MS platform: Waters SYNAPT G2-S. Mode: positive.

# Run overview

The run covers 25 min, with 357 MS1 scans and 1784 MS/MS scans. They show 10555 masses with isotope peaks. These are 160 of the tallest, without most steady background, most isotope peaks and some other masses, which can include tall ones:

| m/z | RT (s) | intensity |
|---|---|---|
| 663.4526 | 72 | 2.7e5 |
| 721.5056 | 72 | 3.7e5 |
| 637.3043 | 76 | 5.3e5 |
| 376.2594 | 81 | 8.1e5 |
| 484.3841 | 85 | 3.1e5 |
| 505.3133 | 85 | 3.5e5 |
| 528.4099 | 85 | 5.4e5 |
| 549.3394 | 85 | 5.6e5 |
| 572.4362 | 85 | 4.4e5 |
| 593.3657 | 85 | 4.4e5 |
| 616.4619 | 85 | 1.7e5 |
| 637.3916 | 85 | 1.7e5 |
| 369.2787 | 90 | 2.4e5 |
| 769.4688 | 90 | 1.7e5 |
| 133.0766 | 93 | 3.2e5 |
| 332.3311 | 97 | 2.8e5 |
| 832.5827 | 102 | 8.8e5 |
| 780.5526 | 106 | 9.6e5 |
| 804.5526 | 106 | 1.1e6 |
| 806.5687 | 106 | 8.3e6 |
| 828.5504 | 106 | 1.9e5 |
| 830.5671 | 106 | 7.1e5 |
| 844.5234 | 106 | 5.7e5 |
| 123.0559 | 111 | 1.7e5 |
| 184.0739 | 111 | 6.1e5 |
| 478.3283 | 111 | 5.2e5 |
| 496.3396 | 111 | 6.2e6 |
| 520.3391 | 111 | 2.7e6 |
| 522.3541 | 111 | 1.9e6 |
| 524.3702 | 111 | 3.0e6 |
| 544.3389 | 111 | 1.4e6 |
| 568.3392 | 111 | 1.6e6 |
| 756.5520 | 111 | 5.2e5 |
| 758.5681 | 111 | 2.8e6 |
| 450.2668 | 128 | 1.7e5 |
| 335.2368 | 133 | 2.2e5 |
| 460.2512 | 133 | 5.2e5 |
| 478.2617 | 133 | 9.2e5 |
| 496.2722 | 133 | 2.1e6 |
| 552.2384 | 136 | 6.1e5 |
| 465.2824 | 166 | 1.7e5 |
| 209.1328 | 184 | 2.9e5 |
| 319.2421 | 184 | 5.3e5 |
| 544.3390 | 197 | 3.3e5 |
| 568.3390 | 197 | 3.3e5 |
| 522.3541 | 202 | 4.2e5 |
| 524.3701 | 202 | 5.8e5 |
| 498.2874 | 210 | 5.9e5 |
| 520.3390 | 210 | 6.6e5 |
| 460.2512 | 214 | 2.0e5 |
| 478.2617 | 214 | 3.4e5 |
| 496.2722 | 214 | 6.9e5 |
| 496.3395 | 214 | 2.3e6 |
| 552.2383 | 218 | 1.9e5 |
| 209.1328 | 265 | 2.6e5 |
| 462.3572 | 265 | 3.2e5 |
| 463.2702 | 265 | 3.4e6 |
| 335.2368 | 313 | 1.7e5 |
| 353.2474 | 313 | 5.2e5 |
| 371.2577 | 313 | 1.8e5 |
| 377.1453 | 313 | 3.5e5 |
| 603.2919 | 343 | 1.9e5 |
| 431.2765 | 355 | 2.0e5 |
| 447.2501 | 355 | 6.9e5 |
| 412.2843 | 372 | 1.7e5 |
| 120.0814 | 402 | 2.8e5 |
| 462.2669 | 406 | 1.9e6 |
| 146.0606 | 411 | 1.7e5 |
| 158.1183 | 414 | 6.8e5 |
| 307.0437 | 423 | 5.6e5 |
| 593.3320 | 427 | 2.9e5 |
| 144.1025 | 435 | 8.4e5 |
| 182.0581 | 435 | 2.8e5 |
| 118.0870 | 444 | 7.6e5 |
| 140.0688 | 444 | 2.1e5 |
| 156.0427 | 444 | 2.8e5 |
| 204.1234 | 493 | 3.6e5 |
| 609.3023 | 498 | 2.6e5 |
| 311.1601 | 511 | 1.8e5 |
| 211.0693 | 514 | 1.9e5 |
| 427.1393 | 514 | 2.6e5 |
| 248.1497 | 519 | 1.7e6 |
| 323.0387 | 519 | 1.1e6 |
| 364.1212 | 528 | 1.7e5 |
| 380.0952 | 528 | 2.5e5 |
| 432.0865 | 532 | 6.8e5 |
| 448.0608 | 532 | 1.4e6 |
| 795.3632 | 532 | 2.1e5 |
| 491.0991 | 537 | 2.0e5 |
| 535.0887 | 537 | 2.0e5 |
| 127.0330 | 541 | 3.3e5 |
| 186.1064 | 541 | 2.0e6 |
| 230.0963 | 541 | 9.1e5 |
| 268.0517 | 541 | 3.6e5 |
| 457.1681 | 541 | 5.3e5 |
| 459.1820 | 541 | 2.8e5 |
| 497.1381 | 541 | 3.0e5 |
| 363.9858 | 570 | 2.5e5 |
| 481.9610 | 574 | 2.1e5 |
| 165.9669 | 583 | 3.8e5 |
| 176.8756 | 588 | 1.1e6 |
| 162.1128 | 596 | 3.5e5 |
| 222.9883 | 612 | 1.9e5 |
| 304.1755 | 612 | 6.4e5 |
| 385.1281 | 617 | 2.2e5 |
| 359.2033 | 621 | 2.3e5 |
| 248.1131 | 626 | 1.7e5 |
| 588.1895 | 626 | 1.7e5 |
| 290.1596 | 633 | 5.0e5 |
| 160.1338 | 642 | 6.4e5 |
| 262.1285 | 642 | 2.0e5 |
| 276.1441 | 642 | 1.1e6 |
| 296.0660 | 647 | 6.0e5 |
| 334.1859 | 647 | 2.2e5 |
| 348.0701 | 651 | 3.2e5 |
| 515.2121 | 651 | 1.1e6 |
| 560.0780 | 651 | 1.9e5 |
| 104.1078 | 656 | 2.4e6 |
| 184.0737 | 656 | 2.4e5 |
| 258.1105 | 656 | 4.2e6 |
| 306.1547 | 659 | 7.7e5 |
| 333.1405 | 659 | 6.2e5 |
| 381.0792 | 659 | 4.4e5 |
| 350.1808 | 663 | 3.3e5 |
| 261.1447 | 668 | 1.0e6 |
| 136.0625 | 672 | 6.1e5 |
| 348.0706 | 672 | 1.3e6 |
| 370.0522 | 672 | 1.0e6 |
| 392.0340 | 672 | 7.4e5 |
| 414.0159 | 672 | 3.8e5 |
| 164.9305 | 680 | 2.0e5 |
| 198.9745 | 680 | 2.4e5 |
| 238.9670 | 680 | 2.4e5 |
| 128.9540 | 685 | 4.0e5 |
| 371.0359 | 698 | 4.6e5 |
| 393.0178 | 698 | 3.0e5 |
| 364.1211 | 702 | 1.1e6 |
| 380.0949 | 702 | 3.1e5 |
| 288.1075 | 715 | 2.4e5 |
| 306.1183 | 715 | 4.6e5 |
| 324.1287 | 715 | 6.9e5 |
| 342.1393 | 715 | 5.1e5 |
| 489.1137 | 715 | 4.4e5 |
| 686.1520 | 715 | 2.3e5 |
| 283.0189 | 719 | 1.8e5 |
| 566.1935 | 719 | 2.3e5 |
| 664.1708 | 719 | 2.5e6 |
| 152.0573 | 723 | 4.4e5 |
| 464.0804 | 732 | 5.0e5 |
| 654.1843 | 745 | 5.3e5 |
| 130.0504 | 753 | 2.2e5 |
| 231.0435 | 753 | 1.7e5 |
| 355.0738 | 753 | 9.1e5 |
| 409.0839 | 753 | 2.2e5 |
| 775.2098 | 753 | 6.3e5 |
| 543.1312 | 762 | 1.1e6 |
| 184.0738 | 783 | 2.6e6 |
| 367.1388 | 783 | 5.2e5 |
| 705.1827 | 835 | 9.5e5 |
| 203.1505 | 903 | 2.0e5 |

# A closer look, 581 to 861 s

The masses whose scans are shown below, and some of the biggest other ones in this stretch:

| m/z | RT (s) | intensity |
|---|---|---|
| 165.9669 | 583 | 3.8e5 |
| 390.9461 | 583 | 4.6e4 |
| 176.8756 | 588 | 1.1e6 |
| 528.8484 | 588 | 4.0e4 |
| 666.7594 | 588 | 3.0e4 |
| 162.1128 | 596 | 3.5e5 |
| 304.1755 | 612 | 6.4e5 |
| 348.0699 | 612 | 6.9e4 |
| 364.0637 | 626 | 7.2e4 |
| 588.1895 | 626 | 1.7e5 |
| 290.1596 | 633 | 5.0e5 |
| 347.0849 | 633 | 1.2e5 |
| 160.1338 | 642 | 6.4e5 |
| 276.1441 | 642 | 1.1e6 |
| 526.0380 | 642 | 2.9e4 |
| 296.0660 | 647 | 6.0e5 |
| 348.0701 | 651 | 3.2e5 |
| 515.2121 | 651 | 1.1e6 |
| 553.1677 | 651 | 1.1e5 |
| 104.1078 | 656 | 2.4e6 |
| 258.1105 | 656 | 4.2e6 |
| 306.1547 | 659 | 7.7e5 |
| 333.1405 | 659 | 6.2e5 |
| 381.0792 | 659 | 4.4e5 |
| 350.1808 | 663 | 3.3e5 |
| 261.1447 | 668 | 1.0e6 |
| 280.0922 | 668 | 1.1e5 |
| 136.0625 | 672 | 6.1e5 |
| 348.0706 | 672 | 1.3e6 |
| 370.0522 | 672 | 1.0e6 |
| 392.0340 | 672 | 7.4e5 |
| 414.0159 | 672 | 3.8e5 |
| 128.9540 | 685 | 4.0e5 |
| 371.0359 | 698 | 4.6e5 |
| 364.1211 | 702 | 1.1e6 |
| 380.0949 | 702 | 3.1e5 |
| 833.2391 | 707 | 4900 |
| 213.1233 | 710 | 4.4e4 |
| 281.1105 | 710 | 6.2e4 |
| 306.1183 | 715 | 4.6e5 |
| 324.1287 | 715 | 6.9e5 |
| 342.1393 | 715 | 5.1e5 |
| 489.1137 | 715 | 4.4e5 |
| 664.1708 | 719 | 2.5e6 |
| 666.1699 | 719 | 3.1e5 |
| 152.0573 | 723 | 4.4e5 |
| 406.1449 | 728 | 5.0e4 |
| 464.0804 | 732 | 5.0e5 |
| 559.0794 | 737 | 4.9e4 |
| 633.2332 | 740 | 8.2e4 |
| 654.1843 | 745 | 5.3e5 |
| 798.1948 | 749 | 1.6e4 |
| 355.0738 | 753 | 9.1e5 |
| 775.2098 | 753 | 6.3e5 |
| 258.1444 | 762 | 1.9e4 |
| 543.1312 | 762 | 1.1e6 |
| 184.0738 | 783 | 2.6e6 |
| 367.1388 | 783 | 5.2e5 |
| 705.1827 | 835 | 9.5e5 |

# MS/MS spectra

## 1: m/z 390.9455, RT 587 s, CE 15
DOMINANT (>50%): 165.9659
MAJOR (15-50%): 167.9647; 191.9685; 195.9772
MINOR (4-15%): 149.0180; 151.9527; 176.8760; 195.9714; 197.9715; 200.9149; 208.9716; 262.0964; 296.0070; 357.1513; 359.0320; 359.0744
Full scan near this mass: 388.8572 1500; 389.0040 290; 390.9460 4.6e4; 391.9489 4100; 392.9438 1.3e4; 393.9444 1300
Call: Likely inorganic or metal-containing ion. This scan alone may not settle the call. Confidence 0.78.

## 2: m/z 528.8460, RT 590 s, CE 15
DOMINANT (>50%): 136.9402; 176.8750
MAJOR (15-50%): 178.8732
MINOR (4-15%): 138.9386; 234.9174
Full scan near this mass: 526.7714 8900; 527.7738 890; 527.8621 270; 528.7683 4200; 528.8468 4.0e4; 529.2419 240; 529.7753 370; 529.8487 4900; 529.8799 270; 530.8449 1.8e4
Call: Likely inorganic or metal-containing ion. Confidence 0.80.

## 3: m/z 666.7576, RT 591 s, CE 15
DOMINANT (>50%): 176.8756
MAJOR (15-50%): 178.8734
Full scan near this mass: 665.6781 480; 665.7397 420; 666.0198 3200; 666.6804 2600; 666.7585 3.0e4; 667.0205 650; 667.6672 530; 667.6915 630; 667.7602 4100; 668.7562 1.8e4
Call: Likely inorganic or metal-containing ion. Confidence 0.80.

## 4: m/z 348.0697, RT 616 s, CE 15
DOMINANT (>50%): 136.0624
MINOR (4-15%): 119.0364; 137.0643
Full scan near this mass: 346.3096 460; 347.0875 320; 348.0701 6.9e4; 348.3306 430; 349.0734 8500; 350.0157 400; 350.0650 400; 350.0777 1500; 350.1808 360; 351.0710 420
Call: [M+H]+ of C10H14N5O7P; probably adenosine 5'-monophosphate, Nc1ncnc2c1ncn2C1OC(COP(=O)(O)O)C(O)C1O or a near isomer. Confidence 0.84.
Fragment ions:
  136.0624 C5H6N5+
Ranked candidates for C10H14N5O7P [M+H]+:
  adenosine 5'-monophosphate, Nc1ncnc2c1ncn2C1OC(COP(=O)(O)O)C(O)C1O 0.30
  3'-AMP, Nc1ncnc2c1ncn2C1OC(CO)C(OP(=O)(O)O)C1O 0.05
  2'-Adenylic acid, Nc1ncnc2c1ncn2C1OC(CO)C(O)C1OP(=O)(O)O 0.04
  something else 0.61

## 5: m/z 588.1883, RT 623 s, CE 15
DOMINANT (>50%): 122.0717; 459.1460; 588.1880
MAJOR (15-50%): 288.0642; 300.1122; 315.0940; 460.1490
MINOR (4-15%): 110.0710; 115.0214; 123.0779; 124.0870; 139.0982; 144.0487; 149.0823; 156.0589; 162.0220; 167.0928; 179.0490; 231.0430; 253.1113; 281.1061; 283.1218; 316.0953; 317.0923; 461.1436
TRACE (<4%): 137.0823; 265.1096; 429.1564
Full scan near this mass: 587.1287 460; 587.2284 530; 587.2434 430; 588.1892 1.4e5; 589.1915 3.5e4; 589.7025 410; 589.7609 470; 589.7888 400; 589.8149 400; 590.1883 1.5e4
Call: Likely formula C22H33N7O8S2 ([M+H]+, ion C22H34N7O8S2+). Confidence 0.87.
Fragment ions:
  110.0710 C5H8N3+
  115.0214 C5H7OS+
  122.0717 C6H8N3+
  124.0870 C6H10N3+
  139.0982 C6H11N4+
  144.0487 C6H10NOS+
  149.0823 C7H9N4+
  156.0589 C6H10N3S+
  162.0220 C5H8NO3S+
  167.0928 C7H11N4O+
  459.1460 C20H23N6O5S+
  588.1880 C22H34N7O8S2+ precursor
Ranked candidates for C22H33N7O8S2 [M+H]+:
  CC(=C(CCO)SSCC(NC(=O)CCC(N)C(=O)O)C(=O)NCC(=O)O)N(C=O)Cc1cnc(C)nc1N (in silico) 0.15
  something else 0.85

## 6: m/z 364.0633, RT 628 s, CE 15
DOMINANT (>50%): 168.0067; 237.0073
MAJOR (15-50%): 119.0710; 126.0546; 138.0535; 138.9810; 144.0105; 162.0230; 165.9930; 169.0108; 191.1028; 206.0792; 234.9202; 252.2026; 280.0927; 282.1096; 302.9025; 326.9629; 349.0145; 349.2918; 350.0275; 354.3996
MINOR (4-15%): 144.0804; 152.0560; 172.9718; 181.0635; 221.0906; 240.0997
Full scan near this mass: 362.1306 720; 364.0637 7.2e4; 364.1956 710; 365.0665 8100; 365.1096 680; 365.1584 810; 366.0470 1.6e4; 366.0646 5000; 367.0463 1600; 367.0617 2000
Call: By mass alone: 144.0804 C10H10N+, 119.0710 C5H11O3+.

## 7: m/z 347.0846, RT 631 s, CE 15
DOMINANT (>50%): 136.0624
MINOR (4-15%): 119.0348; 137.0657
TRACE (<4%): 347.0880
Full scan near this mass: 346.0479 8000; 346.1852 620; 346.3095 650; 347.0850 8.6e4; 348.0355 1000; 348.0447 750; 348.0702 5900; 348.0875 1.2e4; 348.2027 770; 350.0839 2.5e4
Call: Tentatively NCC1OC(n2cnc3c(N)ncnc32)C(O)C1OP(=O)(O)O or a related isomer (C10H15N6O6P, [M+H]+). Confidence 0.51.
Fragment ions:
  136.0624 C5H6N5+
  347.0880 C10H16N6O6P+ precursor
Ranked candidates for C10H15N6O6P [M+H]+:
  NCC1OC(n2cnc3c(N)ncnc32)C(O)C1OP(=O)(O)O 0.26
  Nc1ncnc2c1ncn2C1OC(CO)C(OP(N)(=O)O)C1O (in silico) 0.03
  something else 0.71

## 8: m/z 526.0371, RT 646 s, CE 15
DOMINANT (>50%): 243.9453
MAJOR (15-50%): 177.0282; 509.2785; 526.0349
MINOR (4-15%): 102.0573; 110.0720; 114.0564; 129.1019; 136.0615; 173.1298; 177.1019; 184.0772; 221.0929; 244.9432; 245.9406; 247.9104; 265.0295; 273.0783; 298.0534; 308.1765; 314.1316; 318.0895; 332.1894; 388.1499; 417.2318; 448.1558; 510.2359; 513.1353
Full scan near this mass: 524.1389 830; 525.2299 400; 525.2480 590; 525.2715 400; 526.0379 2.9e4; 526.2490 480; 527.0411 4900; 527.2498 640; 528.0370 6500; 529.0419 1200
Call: Likely inorganic or metal-containing ion. This scan alone may not settle the call. Confidence 0.78.

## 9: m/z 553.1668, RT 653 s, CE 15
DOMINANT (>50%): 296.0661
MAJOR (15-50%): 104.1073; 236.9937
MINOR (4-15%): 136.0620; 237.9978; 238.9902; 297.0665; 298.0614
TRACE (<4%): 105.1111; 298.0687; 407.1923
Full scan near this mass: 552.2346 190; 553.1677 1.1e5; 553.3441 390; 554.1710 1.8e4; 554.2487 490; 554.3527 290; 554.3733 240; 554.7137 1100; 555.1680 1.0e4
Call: Ion formula probably C16H40KN2O12P2+. Another ion of the same compound would help confirm this. Confidence 0.90.
Fragment ions:
  104.1073 C5H14NO+

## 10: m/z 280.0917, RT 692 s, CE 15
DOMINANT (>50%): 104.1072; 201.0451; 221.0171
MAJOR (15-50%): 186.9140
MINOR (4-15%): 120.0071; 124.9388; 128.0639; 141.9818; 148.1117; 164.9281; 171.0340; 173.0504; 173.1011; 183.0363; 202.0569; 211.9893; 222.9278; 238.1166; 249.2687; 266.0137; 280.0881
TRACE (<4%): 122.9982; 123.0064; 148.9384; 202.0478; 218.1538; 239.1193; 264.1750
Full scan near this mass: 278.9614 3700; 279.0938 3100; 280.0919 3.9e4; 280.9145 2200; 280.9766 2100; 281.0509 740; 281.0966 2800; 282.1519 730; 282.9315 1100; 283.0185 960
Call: Ion formula probably C8H20NNaO6P+. This scan alone may not settle the call.

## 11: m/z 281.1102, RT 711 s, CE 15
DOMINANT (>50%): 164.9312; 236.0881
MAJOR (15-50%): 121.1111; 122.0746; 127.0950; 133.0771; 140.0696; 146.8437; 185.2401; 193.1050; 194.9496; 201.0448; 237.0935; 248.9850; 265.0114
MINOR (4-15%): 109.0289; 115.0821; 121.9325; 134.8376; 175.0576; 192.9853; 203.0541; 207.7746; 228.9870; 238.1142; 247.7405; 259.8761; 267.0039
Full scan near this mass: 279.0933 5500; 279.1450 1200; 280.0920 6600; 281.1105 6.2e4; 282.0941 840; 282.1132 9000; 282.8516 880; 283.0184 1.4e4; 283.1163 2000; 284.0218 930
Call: The ion is C11H18N2NaO5+. Another ion of the same compound would help confirm this. Much of the strong signal is not assigned to this ion.

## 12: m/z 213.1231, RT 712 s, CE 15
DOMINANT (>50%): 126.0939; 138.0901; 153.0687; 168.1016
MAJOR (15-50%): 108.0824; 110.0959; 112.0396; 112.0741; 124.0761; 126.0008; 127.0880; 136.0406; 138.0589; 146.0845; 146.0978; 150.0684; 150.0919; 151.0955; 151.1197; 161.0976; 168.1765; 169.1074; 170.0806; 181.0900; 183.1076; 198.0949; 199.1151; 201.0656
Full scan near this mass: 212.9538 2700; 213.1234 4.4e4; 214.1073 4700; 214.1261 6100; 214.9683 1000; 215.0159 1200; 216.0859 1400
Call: Losses from the precursor: CH3NO to 168.1016. By mass alone: 150.0919 C9H12NO+, 124.0761 C7H10NO+, 112.0396 C5H6NO2+, 110.0959 C7H12N+.

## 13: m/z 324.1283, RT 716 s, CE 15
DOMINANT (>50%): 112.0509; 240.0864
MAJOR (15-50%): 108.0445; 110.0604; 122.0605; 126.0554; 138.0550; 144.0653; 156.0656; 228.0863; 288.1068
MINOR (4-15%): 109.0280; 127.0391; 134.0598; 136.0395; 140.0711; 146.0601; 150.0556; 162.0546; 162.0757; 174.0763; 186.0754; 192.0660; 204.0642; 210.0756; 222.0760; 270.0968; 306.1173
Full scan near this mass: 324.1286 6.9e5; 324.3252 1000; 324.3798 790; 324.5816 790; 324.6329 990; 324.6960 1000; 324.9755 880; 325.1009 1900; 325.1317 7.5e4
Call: The ion is C12H22NO9+. Confidence 0.97.
Fragment ions:
  108.0445 C6H6NO+
  109.0280 C6H5O2+
  110.0604 C6H8NO+
  122.0605 C7H8NO+
  126.0554 C6H8NO2+
  127.0391 C6H7O3+
  134.0598 C8H8NO+
  136.0395 C7H6NO2+
  138.0550 C7H8NO2+
  140.0711 C7H10NO2+
  144.0653 C6H10NO3+
  146.0601 C9H8NO+
  150.0556 C8H8NO2+
  156.0656 C7H10NO3+
  162.0546 C9H8NO2+
  162.0757 C6H12NO4+
  174.0763 C7H12NO4+
  186.0754 C8H12NO4+
  192.0660 C10H10NO3+
  210.0756 C10H12NO4+
  222.0760 C11H12NO4+
  228.0863 C10H14NO5+
  240.0864 C11H14NO5+
  270.0968 C12H16NO6+
  288.1068 C12H18NO7+
  306.1173 C12H20NO8+

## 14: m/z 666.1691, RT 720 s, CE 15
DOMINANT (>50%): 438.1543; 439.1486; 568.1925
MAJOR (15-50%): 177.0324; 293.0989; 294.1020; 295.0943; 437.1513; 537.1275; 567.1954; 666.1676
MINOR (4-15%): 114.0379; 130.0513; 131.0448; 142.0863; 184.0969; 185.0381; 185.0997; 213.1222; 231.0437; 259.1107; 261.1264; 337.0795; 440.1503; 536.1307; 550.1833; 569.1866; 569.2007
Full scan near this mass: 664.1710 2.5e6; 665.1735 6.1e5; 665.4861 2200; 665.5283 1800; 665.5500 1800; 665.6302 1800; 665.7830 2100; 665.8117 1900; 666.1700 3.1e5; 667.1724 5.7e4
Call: Losses from the precursor: H3PO4 to 568.1925, C5H7NO3 to 537.1275.

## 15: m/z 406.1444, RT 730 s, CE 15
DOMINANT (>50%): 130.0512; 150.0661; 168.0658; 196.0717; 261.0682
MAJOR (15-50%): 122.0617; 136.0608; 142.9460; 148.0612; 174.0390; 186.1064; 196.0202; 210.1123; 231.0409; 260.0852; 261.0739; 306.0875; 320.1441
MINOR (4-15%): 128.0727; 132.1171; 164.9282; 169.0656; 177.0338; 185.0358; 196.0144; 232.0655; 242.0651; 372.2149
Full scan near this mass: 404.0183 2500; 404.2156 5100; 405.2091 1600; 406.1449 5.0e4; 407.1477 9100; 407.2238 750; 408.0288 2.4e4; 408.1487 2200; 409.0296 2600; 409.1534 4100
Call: The ion is C15H24N3O10+. Confidence 0.97. Class: Carboxylic acids and derivatives. This scan alone may not settle the call.
Fragment ions:
  136.0608 C4H10NO4+
  148.0612 C5H10NO4+
  150.0661 C7H8N3O+
  168.0658 C8H10NO3+
  169.0656 C12H9O+
  174.0390 C6H8NO5+
  196.0202 C3H6N3O7+
  196.0717 C8H10N3O3+
  210.1123 C11H16NO3+
  232.0655 C5H14NO9+
  242.0651 C10H12NO6+
  261.0739 C12H11N3O4+•
  320.1441 C12H22N3O7+

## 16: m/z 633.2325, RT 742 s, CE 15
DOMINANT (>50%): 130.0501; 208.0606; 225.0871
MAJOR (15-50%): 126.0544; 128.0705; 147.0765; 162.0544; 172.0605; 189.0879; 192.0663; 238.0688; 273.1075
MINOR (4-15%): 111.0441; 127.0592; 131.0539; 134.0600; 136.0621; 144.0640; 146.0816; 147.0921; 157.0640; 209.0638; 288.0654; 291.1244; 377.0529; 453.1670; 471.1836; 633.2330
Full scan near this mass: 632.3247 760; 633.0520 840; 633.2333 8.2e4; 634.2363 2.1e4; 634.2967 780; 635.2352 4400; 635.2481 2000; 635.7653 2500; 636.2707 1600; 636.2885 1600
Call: By mass alone: 147.0921 C9H11N2+, 147.0765 C5H11N2O3+, 146.0816 C6H12NO3+, 130.0501 C5H8NO3+.

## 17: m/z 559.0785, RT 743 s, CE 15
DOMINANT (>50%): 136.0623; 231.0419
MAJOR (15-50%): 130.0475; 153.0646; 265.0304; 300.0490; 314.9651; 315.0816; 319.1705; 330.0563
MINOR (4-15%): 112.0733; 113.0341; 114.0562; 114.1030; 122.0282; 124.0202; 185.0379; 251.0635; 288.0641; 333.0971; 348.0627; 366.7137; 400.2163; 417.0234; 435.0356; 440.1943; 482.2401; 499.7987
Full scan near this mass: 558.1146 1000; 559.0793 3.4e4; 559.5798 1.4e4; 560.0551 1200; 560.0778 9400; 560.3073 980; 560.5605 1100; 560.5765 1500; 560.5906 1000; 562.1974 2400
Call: By mass alone: 113.0341 C4H5N2O2+. Formula candidates: C16H21N6NaO13P+, score 0.23.

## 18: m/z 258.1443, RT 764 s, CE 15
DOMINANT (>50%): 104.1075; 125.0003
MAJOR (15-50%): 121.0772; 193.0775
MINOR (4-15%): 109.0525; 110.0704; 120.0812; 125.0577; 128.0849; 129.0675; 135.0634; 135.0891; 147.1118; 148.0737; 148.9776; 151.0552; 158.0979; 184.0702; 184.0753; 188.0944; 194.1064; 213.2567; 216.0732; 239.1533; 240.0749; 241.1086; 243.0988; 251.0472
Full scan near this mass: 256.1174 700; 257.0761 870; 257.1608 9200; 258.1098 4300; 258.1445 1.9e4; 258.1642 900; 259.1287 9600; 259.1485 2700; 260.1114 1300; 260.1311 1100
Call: By mass alone: 120.0812 C8H10N+, 104.1075 C5H14NO+.

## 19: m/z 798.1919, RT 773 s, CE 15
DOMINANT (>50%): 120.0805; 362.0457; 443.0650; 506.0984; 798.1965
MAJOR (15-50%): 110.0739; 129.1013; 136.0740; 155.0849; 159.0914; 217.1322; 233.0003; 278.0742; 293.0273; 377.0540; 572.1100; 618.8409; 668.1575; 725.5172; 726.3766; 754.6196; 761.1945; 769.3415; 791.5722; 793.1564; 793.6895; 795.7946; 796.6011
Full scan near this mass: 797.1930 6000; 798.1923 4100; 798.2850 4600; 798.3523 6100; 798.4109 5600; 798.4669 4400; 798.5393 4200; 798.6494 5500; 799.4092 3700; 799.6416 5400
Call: By mass alone: 159.0914 C10H11N2+, 120.0805 C8H10N+. The spectrum may be mixed.

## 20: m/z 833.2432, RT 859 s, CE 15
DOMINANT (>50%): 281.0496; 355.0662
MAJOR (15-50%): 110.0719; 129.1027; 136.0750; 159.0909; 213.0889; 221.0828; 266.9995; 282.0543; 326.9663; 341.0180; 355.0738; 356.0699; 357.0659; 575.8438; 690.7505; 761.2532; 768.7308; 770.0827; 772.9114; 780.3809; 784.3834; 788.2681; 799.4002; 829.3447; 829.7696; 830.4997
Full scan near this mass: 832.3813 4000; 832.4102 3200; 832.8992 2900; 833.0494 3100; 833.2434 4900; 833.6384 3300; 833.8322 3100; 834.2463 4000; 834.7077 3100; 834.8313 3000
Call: By mass alone: 129.1027 C6H13N2O+. The spectrum may be mixed.

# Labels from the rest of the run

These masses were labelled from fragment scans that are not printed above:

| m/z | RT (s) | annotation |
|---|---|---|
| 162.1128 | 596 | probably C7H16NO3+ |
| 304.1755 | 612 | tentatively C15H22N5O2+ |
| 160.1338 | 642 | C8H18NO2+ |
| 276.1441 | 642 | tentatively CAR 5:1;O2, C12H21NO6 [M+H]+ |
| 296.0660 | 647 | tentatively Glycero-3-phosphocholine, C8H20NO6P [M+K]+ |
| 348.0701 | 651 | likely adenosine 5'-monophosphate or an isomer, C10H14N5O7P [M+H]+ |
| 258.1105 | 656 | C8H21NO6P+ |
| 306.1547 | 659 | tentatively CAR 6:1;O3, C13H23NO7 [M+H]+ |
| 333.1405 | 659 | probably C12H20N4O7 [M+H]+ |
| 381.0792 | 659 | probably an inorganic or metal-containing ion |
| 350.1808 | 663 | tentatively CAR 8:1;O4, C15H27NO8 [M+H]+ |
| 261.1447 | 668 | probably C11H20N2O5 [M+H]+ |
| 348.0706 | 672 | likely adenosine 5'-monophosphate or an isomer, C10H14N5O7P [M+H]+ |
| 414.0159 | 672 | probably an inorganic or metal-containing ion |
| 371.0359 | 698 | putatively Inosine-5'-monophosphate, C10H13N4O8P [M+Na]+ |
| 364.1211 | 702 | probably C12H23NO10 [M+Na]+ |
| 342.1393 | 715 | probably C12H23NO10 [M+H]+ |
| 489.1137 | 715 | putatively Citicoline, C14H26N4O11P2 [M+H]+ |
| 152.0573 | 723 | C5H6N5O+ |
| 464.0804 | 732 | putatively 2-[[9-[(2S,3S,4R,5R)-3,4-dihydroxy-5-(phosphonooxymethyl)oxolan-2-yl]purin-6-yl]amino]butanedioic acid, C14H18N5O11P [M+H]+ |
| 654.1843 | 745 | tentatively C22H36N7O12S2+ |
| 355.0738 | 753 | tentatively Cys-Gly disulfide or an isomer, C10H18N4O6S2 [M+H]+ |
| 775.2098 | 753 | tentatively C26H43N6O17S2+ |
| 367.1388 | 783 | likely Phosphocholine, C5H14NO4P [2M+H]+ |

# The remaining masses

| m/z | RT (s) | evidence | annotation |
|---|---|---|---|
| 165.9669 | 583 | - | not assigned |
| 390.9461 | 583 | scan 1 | probably an inorganic or metal-containing ion |
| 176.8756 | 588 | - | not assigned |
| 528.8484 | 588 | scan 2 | probably an inorganic or metal-containing ion |
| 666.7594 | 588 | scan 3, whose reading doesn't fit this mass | not assigned |
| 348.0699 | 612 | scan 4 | likely adenosine 5'-monophosphate or an isomer, C10H14N5O7P [M+H]+ |
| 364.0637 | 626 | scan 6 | not assigned |
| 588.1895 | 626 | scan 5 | probably C22H33N7O8S2 [M+H]+ |
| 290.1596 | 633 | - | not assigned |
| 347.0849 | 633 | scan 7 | tentatively NCC1OC(n2cnc3c(N)ncnc32)C(O)C1OP(=O)(O)O or an isomer, C10H15N6O6P [M+H]+ |
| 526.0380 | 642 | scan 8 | probably an inorganic or metal-containing ion |
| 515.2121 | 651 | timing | probably [2M+H]+ of the molecule that gives 296.0660 (tentatively Glycero-3-phosphocholine) |
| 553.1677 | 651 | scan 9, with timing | probably [2M+K]+ of the molecule that gives 296.0660 (tentatively Glycero-3-phosphocholine) |
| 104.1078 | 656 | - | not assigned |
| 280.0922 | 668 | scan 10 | tentatively C8H20NNaO6P+ |
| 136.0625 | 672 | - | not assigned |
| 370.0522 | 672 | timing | probably [M+Na]+ of the molecule that gives 348.0706 (likely adenosine 5'-monophosphate or an isomer) |
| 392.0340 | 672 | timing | probably [M+2Na-H]+ of the molecule that gives 348.0706 (likely adenosine 5'-monophosphate or an isomer) |
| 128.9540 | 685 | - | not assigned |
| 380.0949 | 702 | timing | probably [M+K]+ of the molecule that gives 364.1211 (C12H23NO10) |
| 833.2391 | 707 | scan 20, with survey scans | probably an isotope peak of 832.2372 |
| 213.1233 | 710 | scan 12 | not assigned |
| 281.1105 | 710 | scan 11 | probably C11H18N2NaO5+ (the spectrum may be mixed) |
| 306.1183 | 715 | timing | probably [M+H-2H2O]+ of the molecule that gives 342.1393 (C12H23NO10) |
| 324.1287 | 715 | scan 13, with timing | probably [M+H-H2O]+ of the molecule that gives 342.1393 (C12H23NO10) |
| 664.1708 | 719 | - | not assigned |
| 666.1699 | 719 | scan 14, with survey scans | probably an isotope peak of 664.1708 |
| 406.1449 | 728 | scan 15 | probably C15H24N3O10+ |
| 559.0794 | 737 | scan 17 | not assigned |
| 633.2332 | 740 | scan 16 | not assigned |
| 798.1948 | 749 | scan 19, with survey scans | probably an isotope peak of 797.1921 |
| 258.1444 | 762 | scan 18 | not assigned |
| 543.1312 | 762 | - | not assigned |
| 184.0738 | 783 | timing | probably [M+H]+ of the molecule that gives 367.1388 (likely Phosphocholine) |
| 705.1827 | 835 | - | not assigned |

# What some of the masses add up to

- At 647 s, 3 masses probably come from one molecule, tentatively Glycero-3-phosphocholine (C8H20NO6P): 296.0660 [M+K]+, 515.2121 [2M+H]+ and 553.1677 [2M+K]+.
- At 672 s, 3 masses probably come from one molecule, likely adenosine 5'-monophosphate or an isomer (C10H14N5O7P): 348.0706 [M+H]+, 370.0522 [M+Na]+ and 392.0340 [M+2Na-H]+.
- At 702 s, 2 masses probably come from one molecule, C12H23NO10: 364.1211 [M+Na]+ and 380.0949 [M+K]+.
- At 715 s, 3 masses probably come from one molecule, C12H23NO10: 342.1393 [M+H]+, 324.1287 [M+H-H2O]+ and 306.1183 [M+H-2H2O]+.
- At 783 s, 2 masses probably come from one molecule, likely Phosphocholine (C5H14NO4P): 367.1388 [2M+H]+ and 184.0738 [M+H]+.